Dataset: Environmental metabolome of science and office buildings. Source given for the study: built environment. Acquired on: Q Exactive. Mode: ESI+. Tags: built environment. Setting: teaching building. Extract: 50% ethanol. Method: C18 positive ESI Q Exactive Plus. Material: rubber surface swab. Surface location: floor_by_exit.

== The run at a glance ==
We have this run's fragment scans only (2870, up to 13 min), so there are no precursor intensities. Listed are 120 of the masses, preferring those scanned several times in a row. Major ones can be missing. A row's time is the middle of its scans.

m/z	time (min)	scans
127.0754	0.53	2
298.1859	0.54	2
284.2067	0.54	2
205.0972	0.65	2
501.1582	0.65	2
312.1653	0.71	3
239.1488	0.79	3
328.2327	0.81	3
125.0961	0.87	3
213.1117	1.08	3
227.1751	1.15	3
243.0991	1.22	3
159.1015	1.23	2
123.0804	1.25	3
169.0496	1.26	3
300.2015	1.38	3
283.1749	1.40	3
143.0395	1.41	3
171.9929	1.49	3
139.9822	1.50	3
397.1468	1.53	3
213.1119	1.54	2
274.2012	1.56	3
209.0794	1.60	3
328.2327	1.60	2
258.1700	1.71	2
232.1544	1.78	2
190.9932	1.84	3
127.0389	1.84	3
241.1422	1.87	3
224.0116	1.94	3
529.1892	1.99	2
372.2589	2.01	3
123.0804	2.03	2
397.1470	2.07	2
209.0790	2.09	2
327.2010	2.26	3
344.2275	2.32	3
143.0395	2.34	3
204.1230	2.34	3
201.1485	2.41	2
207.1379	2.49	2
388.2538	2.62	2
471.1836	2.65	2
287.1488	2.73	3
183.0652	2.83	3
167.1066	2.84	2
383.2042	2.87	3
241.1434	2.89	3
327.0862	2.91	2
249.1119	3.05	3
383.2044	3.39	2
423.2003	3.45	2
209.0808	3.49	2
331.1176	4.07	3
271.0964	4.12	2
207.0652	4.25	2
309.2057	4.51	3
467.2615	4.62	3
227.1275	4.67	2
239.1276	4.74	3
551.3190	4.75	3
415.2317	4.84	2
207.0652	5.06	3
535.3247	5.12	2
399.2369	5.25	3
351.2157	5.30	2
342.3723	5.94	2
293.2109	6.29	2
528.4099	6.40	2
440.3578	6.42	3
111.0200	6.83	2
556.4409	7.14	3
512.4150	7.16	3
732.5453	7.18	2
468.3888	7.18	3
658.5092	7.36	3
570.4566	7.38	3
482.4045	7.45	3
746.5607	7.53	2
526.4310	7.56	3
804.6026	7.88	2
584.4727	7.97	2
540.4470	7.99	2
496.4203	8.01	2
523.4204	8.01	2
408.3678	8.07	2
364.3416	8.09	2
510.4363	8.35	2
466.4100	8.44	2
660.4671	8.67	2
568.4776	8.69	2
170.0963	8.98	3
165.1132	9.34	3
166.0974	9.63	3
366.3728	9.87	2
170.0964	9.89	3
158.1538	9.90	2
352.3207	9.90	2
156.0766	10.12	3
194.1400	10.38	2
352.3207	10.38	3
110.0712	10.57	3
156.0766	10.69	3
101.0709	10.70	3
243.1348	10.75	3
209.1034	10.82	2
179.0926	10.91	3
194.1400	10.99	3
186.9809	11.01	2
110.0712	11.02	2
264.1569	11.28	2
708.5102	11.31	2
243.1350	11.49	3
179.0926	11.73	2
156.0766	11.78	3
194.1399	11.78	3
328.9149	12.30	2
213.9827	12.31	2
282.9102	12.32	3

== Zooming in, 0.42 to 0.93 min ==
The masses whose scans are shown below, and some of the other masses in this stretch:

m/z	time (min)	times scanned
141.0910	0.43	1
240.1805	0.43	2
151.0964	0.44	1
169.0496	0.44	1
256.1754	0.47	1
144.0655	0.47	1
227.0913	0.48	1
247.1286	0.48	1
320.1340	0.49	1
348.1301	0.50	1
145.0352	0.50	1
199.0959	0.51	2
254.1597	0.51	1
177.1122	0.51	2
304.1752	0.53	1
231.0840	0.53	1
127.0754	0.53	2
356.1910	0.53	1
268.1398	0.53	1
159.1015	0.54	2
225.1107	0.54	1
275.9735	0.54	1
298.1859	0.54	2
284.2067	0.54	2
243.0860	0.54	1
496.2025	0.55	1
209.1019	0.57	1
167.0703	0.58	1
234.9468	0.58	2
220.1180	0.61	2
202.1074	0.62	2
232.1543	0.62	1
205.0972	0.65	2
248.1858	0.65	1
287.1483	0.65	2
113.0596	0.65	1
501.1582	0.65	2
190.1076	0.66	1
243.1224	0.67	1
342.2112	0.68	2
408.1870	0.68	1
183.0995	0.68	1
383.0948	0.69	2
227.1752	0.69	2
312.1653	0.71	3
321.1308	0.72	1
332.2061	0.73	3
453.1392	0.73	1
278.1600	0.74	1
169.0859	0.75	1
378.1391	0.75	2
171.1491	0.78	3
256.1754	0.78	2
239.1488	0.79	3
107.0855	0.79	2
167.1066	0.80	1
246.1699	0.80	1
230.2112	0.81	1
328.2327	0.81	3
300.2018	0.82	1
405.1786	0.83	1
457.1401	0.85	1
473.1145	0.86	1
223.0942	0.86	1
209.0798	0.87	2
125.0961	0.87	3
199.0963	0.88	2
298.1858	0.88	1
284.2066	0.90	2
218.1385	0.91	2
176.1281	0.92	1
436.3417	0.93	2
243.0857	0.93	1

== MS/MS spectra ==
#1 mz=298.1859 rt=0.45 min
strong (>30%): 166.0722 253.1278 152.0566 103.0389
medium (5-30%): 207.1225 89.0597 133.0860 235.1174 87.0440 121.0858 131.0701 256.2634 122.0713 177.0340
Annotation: Ion C12H28NO7+, likely [M+NH4]+ of C12H24O7; structure open. A better scan would help confirm this. Confidence 0.90.
Chance of each structure for C12H24O7 [M+NH4]+:
CCOC(=O)COCCOCCOCCOCCO, p=43%
something else, p=57%
Annotated peaks:
253.1278 C10H21O7+ (loss of C2H7N)
235.1174 C10H19O6+
207.1225 C9H19O5+ (loss of C3H9NO2)
133.0860 C6H13O3+
131.0701 C6H11O3+
121.0858 C5H13O3+
103.0389 C4H7O3+
89.0597 C4H9O2+
87.0440 C4H7O2+

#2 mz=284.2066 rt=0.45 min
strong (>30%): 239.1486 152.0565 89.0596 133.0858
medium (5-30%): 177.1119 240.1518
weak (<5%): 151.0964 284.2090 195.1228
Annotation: Tentative composition C12H30NO6+. Confidence 0.58.
Chance of each structure for C12H26O6 [M+NH4]+:
3,6,9,12,15-Pentaoxaheptadecan-1-ol, CCOCCOCCOCCOCCOCCO, p=26%
something else, p=74%
Annotated peaks:
284.2090 C12H30NO6+ (precursor)
239.1486 C10H23O6+ (loss of C2H7N)
151.0964 C6H15O4+
133.0858 C6H13O3+
89.0596 C4H9O2+

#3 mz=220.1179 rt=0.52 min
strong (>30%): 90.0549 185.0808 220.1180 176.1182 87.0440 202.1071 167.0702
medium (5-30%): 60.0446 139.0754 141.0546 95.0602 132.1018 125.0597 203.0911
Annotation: The ion is C9H18NO5+. Confidence 0.90.
Annotated peaks:
220.1180 C9H18NO5+ (precursor)
203.0911 C9H15O5+ (loss of NH3)
202.1071 C9H16NO4+ (loss of H2O)
185.0808 C9H13O4+ (loss of H2O + NH3)
167.0702 C9H11O3+ (loss of 2 H2O + NH3)
141.0546 C7H9O3+
139.0754 C8H11O2+
132.1018 C6H14NO2+ (loss of C3H4O3)
125.0597 C7H9O2+
90.0549 C3H8NO2+
87.0440 C4H7O2+
60.0446 C2H6NO+

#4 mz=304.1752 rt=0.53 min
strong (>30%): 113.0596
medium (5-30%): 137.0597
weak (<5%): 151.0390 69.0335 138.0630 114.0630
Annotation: [M+NH4]+ of C14H22O6, probably C=C(C)C(=O)OCCOCCOCCOC(=O)C(=C)C. Confidence 0.74. Class: Carboxylic acids and derivatives.
Chance of each structure for C14H22O6 [M+NH4]+:
C=C(C)C(=O)OCCOCCOCCOC(=O)C(=C)C, p=74%
something else, p=26%
Annotated peaks:
151.0390 C8H7O3+
137.0597 C8H9O2+
113.0596 C6H9O2+ from *CCOC(=O)C(=C)C

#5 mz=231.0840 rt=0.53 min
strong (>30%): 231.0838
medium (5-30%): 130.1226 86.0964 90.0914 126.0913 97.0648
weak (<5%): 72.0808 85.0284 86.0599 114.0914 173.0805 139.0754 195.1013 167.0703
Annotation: Low-mass fragments fit 126.0913 C7H12NO+, 86.0599 C4H8NO+, 72.0808 C4H10N+.

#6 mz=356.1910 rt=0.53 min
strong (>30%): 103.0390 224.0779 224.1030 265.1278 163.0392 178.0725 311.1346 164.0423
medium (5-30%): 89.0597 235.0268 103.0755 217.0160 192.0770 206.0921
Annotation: Tentative composition C14H30NO9+. A better scan would help confirm this. Confidence 0.68.
Annotated peaks:
265.1278 C11H21O7+ (loss of C3H9NO2)
192.0770 C11H12O3+•
163.0392 C9H7O3+
103.0755 C5H11O2+
103.0390 C4H7O3+
89.0597 C4H9O2+

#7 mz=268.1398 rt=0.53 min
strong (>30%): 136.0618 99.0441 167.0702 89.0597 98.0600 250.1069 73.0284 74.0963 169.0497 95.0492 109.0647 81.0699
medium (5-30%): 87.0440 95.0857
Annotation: Tentative composition C10H22NO7+. A better scan would help confirm this. Confidence 0.59.
Annotated peaks:
169.0497 C8H9O4+
167.0702 C9H11O3+
109.0647 C7H9O+
99.0441 C5H7O2+
95.0857 C7H11+
95.0492 C6H7O+
89.0597 C4H9O2+
87.0440 C4H7O2+
81.0699 C6H9+
73.0284 C3H5O2+

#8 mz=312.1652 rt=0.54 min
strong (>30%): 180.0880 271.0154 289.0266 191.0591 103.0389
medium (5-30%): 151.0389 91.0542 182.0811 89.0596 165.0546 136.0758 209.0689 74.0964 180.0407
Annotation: Tentative composition C12H26NO8+. A better scan would help confirm this. Confidence 0.81.
Annotated peaks:
182.0811 C9H12NO3+
180.0407 C9H8O4+•
165.0546 C9H9O3+
151.0389 C8H7O3+
136.0758 C8H10NO+
103.0389 C4H7O3+
91.0542 C7H7+
89.0596 C4H9O2+
74.0964 C4H12N+

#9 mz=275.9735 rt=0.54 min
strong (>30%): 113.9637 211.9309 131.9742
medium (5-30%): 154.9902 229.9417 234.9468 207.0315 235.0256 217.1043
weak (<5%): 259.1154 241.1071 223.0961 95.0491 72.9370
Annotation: Reads as inorganic or metal-containing ion. Confidence 0.80.

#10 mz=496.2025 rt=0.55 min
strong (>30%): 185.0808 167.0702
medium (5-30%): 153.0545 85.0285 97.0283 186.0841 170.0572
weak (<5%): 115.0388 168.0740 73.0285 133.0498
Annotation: Tentative: 2-[(3,4,5-trihydroxyoxan-2-yl)oxymethyl]-6-(3,4,5-trimethoxyphenoxy)oxane-3,4,5-triol (C20H30O13, [M+NH4]+), COc1cc(OC2OC(COC3OCC(O)C(O)C3O)C(O)C(O)C2O)cc(OC)c1OC, or a close isomer. Could also be Kelampayoside A (COc1cc(OC2OC(COC3OCC(O)(CO)C3O)C(O)C(O)C2O)cc(OC)c1OC).
Annotated peaks:
185.0808 C9H13O4+
167.0702 C9H11O3+
153.0545 C8H9O3+
133.0498 C5H9O4+
115.0388 C5H7O3+
97.0283 C5H5O2+
85.0285 C4H5O2+
73.0285 C3H5O2+

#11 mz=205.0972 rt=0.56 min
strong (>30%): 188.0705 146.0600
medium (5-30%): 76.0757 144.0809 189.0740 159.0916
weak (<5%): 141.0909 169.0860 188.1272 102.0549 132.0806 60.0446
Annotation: [M+H]+ of C11H12N2O2. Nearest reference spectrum Tryptophan, NC(Cc1c[nH]c2ccccc12)C(=O)O; the fit is partial, so an isomer is as likely. Could also be O=C(O)CNCc1c[nH]c2ccccc12. Class: Organoheterocyclic compounds > Indoles and derivatives.
Annotated peaks:
188.0705 C11H10NO2+ (loss of NH3)
159.0916 C10H11N2+ (loss of CH2O2)
146.0600 C9H8NO+ (loss of C2H5NO)
144.0809 C10H10N+ (loss of CH3NO2)
132.0806 C9H10N+ (loss of C2H3NO2)

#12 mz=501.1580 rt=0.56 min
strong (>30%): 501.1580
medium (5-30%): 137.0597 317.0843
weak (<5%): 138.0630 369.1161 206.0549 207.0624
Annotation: [M+Na]+ of C20H30O13; a weak lead is Kelampayoside A, COc1cc(OC2OC(COC3OCC(O)(CO)C3O)C(O)C(O)C2O)cc(OC)c1OC or something close to it. Confidence 0.60.
Chance of each structure for C20H30O13 [M+Na]+:
Kelampayoside A, COc1cc(OC2OC(COC3OCC(O)(CO)C3O)C(O)C(O)C2O)cc(OC)c1OC, p=10%
COc1cc(OC2OC(COC3OCC(O)C(O)C3O)C(O)C(O)C2O)cc(OC)c1OC, p=5%
something else, p=85%
Annotated peaks:
501.1580 C20H30NaO13+ (precursor)
369.1161 C15H22NaO9+
317.0843 C11H18NaO9+
137.0597 C8H9O2+

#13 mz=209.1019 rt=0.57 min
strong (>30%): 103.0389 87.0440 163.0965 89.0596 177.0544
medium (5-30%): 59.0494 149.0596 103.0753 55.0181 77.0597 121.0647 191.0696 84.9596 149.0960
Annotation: The ion is C8H17O6+. Confidence 0.99.
Annotated peaks:
163.0965 C7H15O4+ (loss of CH2O2)
103.0753 C5H11O2+
103.0389 C4H7O3+
89.0596 C4H9O2+
87.0440 C4H7O2+
77.0597 C3H9O2+
59.0494 C3H7O+
55.0181 C3H3O+

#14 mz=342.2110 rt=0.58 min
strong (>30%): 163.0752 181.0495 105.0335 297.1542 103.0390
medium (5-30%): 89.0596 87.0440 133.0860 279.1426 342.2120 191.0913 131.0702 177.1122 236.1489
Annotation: Ion C14H32NO8+, likely [M+NH4]+ of C14H28O8; structure open. Confidence 0.86.
Chance of each structure for C14H28O8 [M+NH4]+:
CCOC(=O)COCCOCCOCCOCCOCCO, p=12%
something else, p=88%
Annotated peaks:
342.2120 C14H32NO8+ (precursor)
297.1542 C12H25O8+ (loss of C2H7N)
279.1426 C12H23O7+
236.1489 C10H22NO5+
181.0495 C9H9O4+
177.1122 C8H17O4+
163.0752 C10H11O2+
133.0860 C6H13O3+
131.0702 C6H11O3+
105.0335 C7H5O+
103.0390 C4H7O3+
89.0596 C4H9O2+
87.0440 C4H7O2+

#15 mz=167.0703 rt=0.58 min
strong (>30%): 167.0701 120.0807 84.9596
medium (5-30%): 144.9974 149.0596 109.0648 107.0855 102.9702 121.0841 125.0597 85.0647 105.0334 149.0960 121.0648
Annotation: Mass differences fit H2O to 149.0596, C2H2O to 125.0597, CH2O2 to 121.0648. Low-mass fragments fit 125.0597 C7H9O2+, 121.0648 C8H9O+, 109.0648 C7H9O+, 107.0855 C8H11+, 85.0647 C5H9O+.

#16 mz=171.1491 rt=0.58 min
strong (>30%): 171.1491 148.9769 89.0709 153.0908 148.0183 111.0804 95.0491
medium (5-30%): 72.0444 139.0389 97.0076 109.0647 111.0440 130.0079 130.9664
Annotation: Tentative composition C9H19N2O+. A better scan would help confirm this. Much of the strong signal is not assigned to this ion.

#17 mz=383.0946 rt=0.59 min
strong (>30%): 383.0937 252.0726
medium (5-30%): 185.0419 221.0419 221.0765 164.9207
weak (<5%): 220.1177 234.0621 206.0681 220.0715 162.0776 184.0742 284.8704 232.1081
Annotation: Tentative composition C15H20NaO10+. A better scan would help confirm this.

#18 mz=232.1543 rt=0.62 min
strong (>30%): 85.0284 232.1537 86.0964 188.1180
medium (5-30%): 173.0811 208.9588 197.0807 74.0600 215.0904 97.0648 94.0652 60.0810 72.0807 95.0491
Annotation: acylcarnitine; CAR 4:0; C11H21NO4; [M+H]+.
Annotated peaks:
232.1537 C11H22NO4+ (precursor)
173.0811 C8H13O4+ (loss of C3H9N)
97.0648 C6H9O+
95.0491 C6H7O+
94.0652 C6H8N+
86.0964 C5H12N+
85.0284 C4H5O2+
74.0600 C3H8NO+
72.0807 C4H10N+
60.0810 C3H10N+

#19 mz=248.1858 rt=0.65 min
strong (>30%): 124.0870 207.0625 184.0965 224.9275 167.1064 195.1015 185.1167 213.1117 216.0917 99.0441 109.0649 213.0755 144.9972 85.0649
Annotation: Tentative composition C12H26NO4+. Confidence 0.59.
Annotated peaks:
185.1167 C10H17O3+
167.1064 C10H15O2+
109.0649 C7H9O+
99.0441 C5H7O2+
85.0649 C5H9O+

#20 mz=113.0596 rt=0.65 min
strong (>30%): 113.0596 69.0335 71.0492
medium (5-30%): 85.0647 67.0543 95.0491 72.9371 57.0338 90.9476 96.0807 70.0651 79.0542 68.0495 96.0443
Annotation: Mass differences fit H2O to 95.0491, CO to 85.0647, C2H2O to 71.0492, CH2O2 to 67.0543. Low-mass fragments fit 95.0491 C6H7O+, 85.0647 C5H9O+, 79.0542 C6H7+, 71.0492 C4H7O+, 69.0335 C4H5O+, 68.0495 C4H6N+, 67.0543 C5H7+, 57.0338 C3H5O+.

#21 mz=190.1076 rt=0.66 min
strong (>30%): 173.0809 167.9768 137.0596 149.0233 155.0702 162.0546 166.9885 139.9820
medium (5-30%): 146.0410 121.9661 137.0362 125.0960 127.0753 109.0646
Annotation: Ion C8H16NO4+, likely [M+NH4]+ of C8H12O4; structure open. Much of the strong signal is not assigned to this ion.

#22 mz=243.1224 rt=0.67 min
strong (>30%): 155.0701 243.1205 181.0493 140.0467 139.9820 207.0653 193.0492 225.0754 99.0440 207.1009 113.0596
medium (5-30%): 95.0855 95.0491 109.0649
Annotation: Mass differences fit 2 H2O to 207.1009. Low-mass fragments fit 155.0701 C8H11O3+, 113.0596 C6H9O2+, 109.0649 C7H9O+, 99.0440 C5H7O2+, 95.0855 C7H11+, 95.0491 C6H7O+.

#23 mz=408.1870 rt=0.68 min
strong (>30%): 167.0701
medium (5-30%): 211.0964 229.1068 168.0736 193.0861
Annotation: [M+NH4]+ of C17H26O10; a weak lead is COc1cc(CC(O)CO)cc(OC)c1OC1OC(CO)C(O)C(O)C1O or something close to it. Confidence 0.53.
Annotated peaks:
229.1068 C11H17O5+
211.0964 C11H15O4+
193.0861 C11H13O3+
167.0701 C9H11O3+

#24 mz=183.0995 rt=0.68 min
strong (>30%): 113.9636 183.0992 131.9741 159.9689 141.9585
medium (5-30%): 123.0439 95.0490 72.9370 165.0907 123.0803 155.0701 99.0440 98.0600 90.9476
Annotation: Tentative composition C6H11N6O+. A better scan would help confirm this. Much of the strong signal is not assigned to this ion.

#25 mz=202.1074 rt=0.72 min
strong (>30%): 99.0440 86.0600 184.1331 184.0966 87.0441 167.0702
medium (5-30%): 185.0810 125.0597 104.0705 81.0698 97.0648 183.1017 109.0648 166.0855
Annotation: [M+H]+ of C9H15NO4, probably 4-(4-oxopentanoylamino)butanoic acid, CC(=O)CCC(=O)NCCCC(=O)O. Confidence 0.72.
Chance of each structure for C9H15NO4 [M+H]+:
4-(4-oxopentanoylamino)butanoic acid, CC(=O)CCC(=O)NCCCC(=O)O, p=72%
something else, p=28%
Annotated peaks:
185.0810 C9H13O4+ (loss of NH3)
184.0966 C9H14NO3+ (loss of H2O)
167.0702 C9H11O3+ (loss of H2O + NH3)
166.0855 C9H12NO2+ (loss of 2 H2O)
125.0597 C7H9O2+ (loss of C2H7NO2)
109.0648 C7H9O+ (loss of C2H7NO3)
104.0705 C4H10NO2+ from *NCCCC(=O)O
99.0440 C5H7O2+ from *C(=O)CCC(C)=O
97.0648 C6H9O+
87.0441 C4H7O2+ from *CCCC(=O)O
86.0600 C4H8NO+
81.0698 C6H9+

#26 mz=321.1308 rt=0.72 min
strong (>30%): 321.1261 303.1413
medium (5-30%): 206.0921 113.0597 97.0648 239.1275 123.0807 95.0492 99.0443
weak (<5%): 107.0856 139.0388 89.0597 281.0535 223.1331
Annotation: Low-mass fragments fit 139.0388 C7H7O3+, 123.0807 C8H11O+, 113.0597 C6H9O2+, 107.0856 C8H11+, 99.0443 C5H7O2+, 97.0648 C6H9O+, 95.0492 C6H7O+, 89.0597 C4H9O2+.

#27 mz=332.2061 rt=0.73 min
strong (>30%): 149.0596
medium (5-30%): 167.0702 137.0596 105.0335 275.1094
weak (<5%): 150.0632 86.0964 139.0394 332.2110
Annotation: Ion C16H30NO6+, likely [M+NH4]+ of C16H26O6; structure open. A better scan would help confirm this. Confidence 0.72.
Annotated peaks:
167.0702 C9H11O3+
149.0596 C9H9O2+
137.0596 C8H9O2+
105.0335 C7H5O+

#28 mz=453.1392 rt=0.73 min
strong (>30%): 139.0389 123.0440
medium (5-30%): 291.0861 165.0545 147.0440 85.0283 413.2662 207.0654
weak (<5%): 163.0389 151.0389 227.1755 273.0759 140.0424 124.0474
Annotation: [M+H]+ of C21H24O11; a weak lead is Catechin 7-O-glucopyranoside, OCC1OC(Oc2cc(O)c3c(c2)OC(c2ccc(O)c(O)c2)C(O)C3)C(O)C(O)C1O or something close to it. Confidence 0.50. Class: Flavonoids.
Annotated peaks:
291.0861 C15H15O6+
207.0654 C11H11O4+
165.0545 C9H9O3+
163.0389 C9H7O3+
151.0389 C8H7O3+
147.0440 C9H7O2+
139.0389 C7H7O3+
123.0440 C7H7O2+
85.0283 C4H5O2+

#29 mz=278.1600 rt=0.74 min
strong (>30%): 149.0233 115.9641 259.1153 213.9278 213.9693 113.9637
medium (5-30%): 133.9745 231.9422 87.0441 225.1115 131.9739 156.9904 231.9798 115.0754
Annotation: Ion C12H24NO6+, likely [M+NH4]+ of C12H20O6; structure open. A better scan would help confirm this. Confidence 0.89.
Annotated peaks:
225.1115 C12H17O4+ (loss of 2 H2O + NH3)
149.0233 C8H5O3+
115.0754 C6H11O2+
87.0441 C4H7O2+

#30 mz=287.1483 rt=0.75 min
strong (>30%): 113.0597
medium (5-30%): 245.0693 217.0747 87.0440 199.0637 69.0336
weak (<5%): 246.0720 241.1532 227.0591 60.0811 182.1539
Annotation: Tentatively C=C(C)C(=O)OCCOCCOCCOC(=O)C(=C)C (C14H22O6, [M+H]+). Confidence 0.52.
Chance of each structure for C14H22O6 [M+H]+:
C=C(C)C(=O)OCCOCCOCCOC(=O)C(=C)C, p=52%
CC=CC(=O)OCCOCCOCCOC(=O)C=CC, p=3%
something else, p=45%
Annotated peaks:
113.0597 C6H9O2+
87.0440 C4H7O2+
69.0336 C4H5O+

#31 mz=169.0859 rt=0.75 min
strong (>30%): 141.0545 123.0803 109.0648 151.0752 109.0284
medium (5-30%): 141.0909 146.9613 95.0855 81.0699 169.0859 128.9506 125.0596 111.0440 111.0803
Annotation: The ion is C9H13O3+. Confidence 1.00.
Annotated peaks:
169.0859 C9H13O3+ (precursor)
151.0752 C9H11O2+ (loss of H2O)
141.0909 C8H13O2+ (loss of CO)
141.0545 C7H9O3+ (loss of C2H4)
125.0596 C7H9O2+ (loss of C2H4O)
123.0803 C8H11O+ (loss of CH2O2)
111.0803 C7H11O+ (loss of C2H2O2)
111.0440 C6H7O2+ (loss of C3H6O)
109.0648 C7H9O+ (loss of C2H4O2)
109.0284 C6H5O2+ (loss of C3H8O)
95.0855 C7H11+ (loss of C2H2O3)
81.0699 C6H9+ (loss of C3H4O3)

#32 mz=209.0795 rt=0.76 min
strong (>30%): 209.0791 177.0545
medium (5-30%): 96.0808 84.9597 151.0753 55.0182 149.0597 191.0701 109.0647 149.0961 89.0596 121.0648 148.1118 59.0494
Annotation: Mass differences fit H2O to 191.0701, CH4O to 177.0545. Low-mass fragments fit 151.0753 C9H11O2+, 149.0961 C10H13O+, 121.0648 C8H9O+, 109.0647 C7H9O+, 89.0596 C4H9O2+, 59.0494 C3H7O+, 55.0182 C3H3O+.

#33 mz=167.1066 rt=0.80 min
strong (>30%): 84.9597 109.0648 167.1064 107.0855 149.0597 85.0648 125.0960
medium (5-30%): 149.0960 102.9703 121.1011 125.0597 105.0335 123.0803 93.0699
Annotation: Ion C10H15O2+, likely [M+H]+ of C10H14O2; structure open. Confidence 0.82.
Annotated peaks:
167.1064 C10H15O2+ (precursor)
149.0960 C10H13O+ (loss of H2O)
125.0960 C8H13O+ (loss of C2H2O)
125.0597 C7H9O2+ (loss of C3H6)
123.0803 C8H11O+ (loss of C2H4O)
121.1011 C9H13+ (loss of CH2O2)
109.0648 C7H9O+ (loss of C3H6O)
107.0855 C8H11+ (loss of C2H4O2)
105.0335 C7H5O+
93.0699 C7H9+ (loss of C3H6O2)
85.0648 C5H9O+ (loss of C5H6O)

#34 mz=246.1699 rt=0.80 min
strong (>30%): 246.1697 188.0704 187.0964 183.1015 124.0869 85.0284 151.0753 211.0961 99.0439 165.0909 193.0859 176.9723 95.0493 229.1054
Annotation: Tentative composition C12H24NO4+. Confidence 0.85.
Annotated peaks:
246.1697 C12H24NO4+ (precursor)
187.0964 C9H15O4+ (loss of C3H9N)
183.1015 C10H15O3+
165.0909 C10H13O2+
151.0753 C9H11O2+
99.0439 C5H7O2+
95.0493 C6H7O+
85.0284 C4H5O2+

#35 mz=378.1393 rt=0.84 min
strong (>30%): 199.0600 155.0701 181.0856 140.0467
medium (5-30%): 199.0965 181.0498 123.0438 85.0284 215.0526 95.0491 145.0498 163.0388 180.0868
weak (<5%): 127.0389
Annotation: [M+NH4]+ of C15H20O10: Glucosyringic acid, COc1cc(C(=O)O)cc(OC)c1OC1OC(CO)C(O)C(O)C1O, or an isomer much like it. Confidence 0.93.
Chance of each structure for C15H20O10 [M+NH4]+:
Glucosyringic acid, COc1cc(C(=O)O)cc(OC)c1OC1OC(CO)C(O)C(O)C1O, p=35%
Benzoic acid + 1O, 2MeO, O-Hex, COc1cc(C(=O)OC2OC(CO)C(O)C(O)C2O)cc(OC)c1O, p=18%
something else, p=47%
Annotated peaks:
199.0965 C10H15O4+
199.0600 C9H11O5+
181.0856 C10H13O3+
181.0498 C9H9O4+
180.0868 C6H14NO5+
163.0388 C9H7O3+
155.0701 C8H11O3+
145.0498 C6H9O4+
140.0467 C7H8O3+•
127.0389 C6H7O3+
123.0438 C7H7O2+
95.0491 C6H7O+
85.0284 C4H5O2+

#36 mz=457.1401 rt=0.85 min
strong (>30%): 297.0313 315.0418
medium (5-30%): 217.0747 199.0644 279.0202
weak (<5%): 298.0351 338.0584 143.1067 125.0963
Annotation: Ranked ion formulas (unconfirmed): C23H22FN2O7+ 0.29.

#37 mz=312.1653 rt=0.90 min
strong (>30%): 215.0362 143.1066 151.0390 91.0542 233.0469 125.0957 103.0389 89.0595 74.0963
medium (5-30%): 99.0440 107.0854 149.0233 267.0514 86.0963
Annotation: Tentative composition C12H26NO8+. This spectrum alone may not be enough to confirm it. Confidence 0.77.
Annotated peaks:
151.0390 C8H7O3+
149.0233 C8H5O3+
143.1066 C8H15O2+
125.0957 C8H13O+
107.0854 C8H11+
103.0389 C4H7O3+
99.0440 C5H7O2+
91.0542 C7H7+
89.0595 C4H9O2+

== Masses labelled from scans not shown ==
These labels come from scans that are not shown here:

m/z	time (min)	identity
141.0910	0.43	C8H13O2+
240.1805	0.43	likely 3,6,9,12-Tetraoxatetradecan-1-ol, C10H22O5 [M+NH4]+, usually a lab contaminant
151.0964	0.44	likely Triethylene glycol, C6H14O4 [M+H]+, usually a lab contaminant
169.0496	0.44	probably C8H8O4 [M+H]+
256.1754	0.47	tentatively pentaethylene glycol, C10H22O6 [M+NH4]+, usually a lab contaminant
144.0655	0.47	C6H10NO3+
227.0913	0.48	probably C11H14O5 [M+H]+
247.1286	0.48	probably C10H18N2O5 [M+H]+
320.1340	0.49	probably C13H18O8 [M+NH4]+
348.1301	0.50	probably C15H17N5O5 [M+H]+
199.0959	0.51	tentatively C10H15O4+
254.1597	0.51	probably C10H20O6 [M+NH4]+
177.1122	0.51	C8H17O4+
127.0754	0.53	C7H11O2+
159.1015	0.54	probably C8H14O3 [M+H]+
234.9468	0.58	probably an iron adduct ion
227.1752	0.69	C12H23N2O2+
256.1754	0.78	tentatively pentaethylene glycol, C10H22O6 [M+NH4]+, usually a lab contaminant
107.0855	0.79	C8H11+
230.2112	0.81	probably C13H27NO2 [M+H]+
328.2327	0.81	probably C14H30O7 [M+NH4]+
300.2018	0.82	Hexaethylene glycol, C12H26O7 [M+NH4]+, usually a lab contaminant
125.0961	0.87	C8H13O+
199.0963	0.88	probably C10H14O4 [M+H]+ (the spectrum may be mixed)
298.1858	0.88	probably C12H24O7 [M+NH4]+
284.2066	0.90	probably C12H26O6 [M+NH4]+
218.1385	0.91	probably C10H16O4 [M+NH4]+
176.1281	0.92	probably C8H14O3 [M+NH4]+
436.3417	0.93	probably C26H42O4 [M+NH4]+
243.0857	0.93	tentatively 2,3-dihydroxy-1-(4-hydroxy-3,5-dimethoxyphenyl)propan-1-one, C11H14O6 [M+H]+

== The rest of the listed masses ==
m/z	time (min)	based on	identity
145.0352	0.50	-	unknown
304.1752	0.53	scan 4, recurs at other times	likely C=C(C)C(=O)OCCOCCOCCOC(=O)C(=C)C, C14H22O6 [M+NH4]+, usually a lab contaminant (perhaps background, or a peak's tail)
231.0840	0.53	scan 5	unknown
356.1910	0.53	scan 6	tentatively C14H30NO9+
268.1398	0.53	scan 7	tentatively C10H22NO7+
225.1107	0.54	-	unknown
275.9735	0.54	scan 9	probably an inorganic or metal-containing ion
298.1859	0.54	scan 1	probably C12H24O7 [M+NH4]+
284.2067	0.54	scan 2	tentatively C12H30NO6+
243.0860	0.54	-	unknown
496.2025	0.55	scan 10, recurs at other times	tentatively 2-[(3,4,5-trihydroxyoxan-2-yl)oxymethyl]-6-(3,4,5-trimethoxyphenoxy)oxane-3,4,5-triol or an isomer, C20H30O13 [M+NH4]+ (perhaps background, or a peak's tail)
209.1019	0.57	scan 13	C8H17O6+
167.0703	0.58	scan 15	unknown
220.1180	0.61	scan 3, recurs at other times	C9H18NO5+ (perhaps background, or a peak's tail)
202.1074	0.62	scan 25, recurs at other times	likely 4-(4-oxopentanoylamino)butanoic acid, C9H15NO4 [M+H]+ (perhaps background, or a peak's tail)
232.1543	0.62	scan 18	CAR 4:0, C11H21NO4 [M+H]+
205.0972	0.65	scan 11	tentatively Tryptophan or an isomer, C11H12N2O2 [M+H]+
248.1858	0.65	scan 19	tentatively C12H26NO4+
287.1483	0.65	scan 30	tentatively C=C(C)C(=O)OCCOCCOCCOC(=O)C(=C)C, C14H22O6 [M+H]+, usually a lab contaminant
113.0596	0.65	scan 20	unknown
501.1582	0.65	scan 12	tentatively Kelampayoside A or an isomer, C20H30O13 [M+Na]+
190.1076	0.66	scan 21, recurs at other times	probably C8H12O4 [M+NH4]+ (the spectrum may be mixed) (perhaps background, or a peak's tail)
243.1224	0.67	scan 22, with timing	probably [M+H-H2O]+ of the molecule that gives 278.1600 (C12H20O6)
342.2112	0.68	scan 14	probably C14H28O8 [M+NH4]+
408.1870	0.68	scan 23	tentatively COc1cc(CC(O)CO)cc(OC)c1OC1OC(CO)C(O)C(O)C1O or an isomer, C17H26O10 [M+NH4]+
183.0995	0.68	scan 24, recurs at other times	tentatively C6H11N6O+ (the spectrum may be mixed) (perhaps background, or a peak's tail)
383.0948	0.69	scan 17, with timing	probably [M+Na]+ of the molecule that gives 378.1391 (Glucosyringic acid or an isomer)
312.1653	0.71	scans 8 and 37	tentatively C12H26NO8+
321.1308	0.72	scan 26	unknown
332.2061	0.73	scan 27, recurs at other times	probably C16H26O6 [M+NH4]+ (perhaps background, or a peak's tail)
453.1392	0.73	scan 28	tentatively Catechin 7-O-glucopyranoside or an isomer, C21H24O11 [M+H]+
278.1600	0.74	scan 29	probably C12H20O6 [M+NH4]+
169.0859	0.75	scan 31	C9H13O3+
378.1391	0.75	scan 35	Glucosyringic acid or an isomer, C15H20O10 [M+NH4]+
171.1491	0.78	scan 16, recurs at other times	tentatively C9H19N2O+ (the spectrum may be mixed) (perhaps background, or a peak's tail)
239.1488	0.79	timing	probably [M+H]+ of the molecule that gives 256.1754 (tentatively pentaethylene glycol), usually a lab contaminant
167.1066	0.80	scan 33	probably C10H14O2 [M+H]+
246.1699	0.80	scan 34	tentatively C12H24NO4+
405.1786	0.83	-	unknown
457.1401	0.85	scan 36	unknown
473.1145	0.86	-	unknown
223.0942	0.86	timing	probably [M+Na]+ of the molecule that gives 218.1385 (C10H16O4)
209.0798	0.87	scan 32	unknown

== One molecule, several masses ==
- At 0.74 min, 2 masses probably come from one molecule, C12H20O6: 278.1600 [M+NH4]+ and 243.1224 [M+H-H2O]+.
- At 0.75 min, 2 masses probably come from one molecule, Glucosyringic acid or an isomer (C15H20O10): 378.1391 [M+NH4]+ and 383.0948 [M+Na]+.
- At 0.78 min, 2 masses probably come from one molecule, tentatively pentaethylene glycol (C10H22O6), usually a lab contaminant: 256.1754 [M+NH4]+ and 239.1488 [M+H]+.
- At 0.91 min, 2 masses probably come from one molecule, C10H16O4: 218.1385 [M+NH4]+ and 223.0942 [M+Na]+.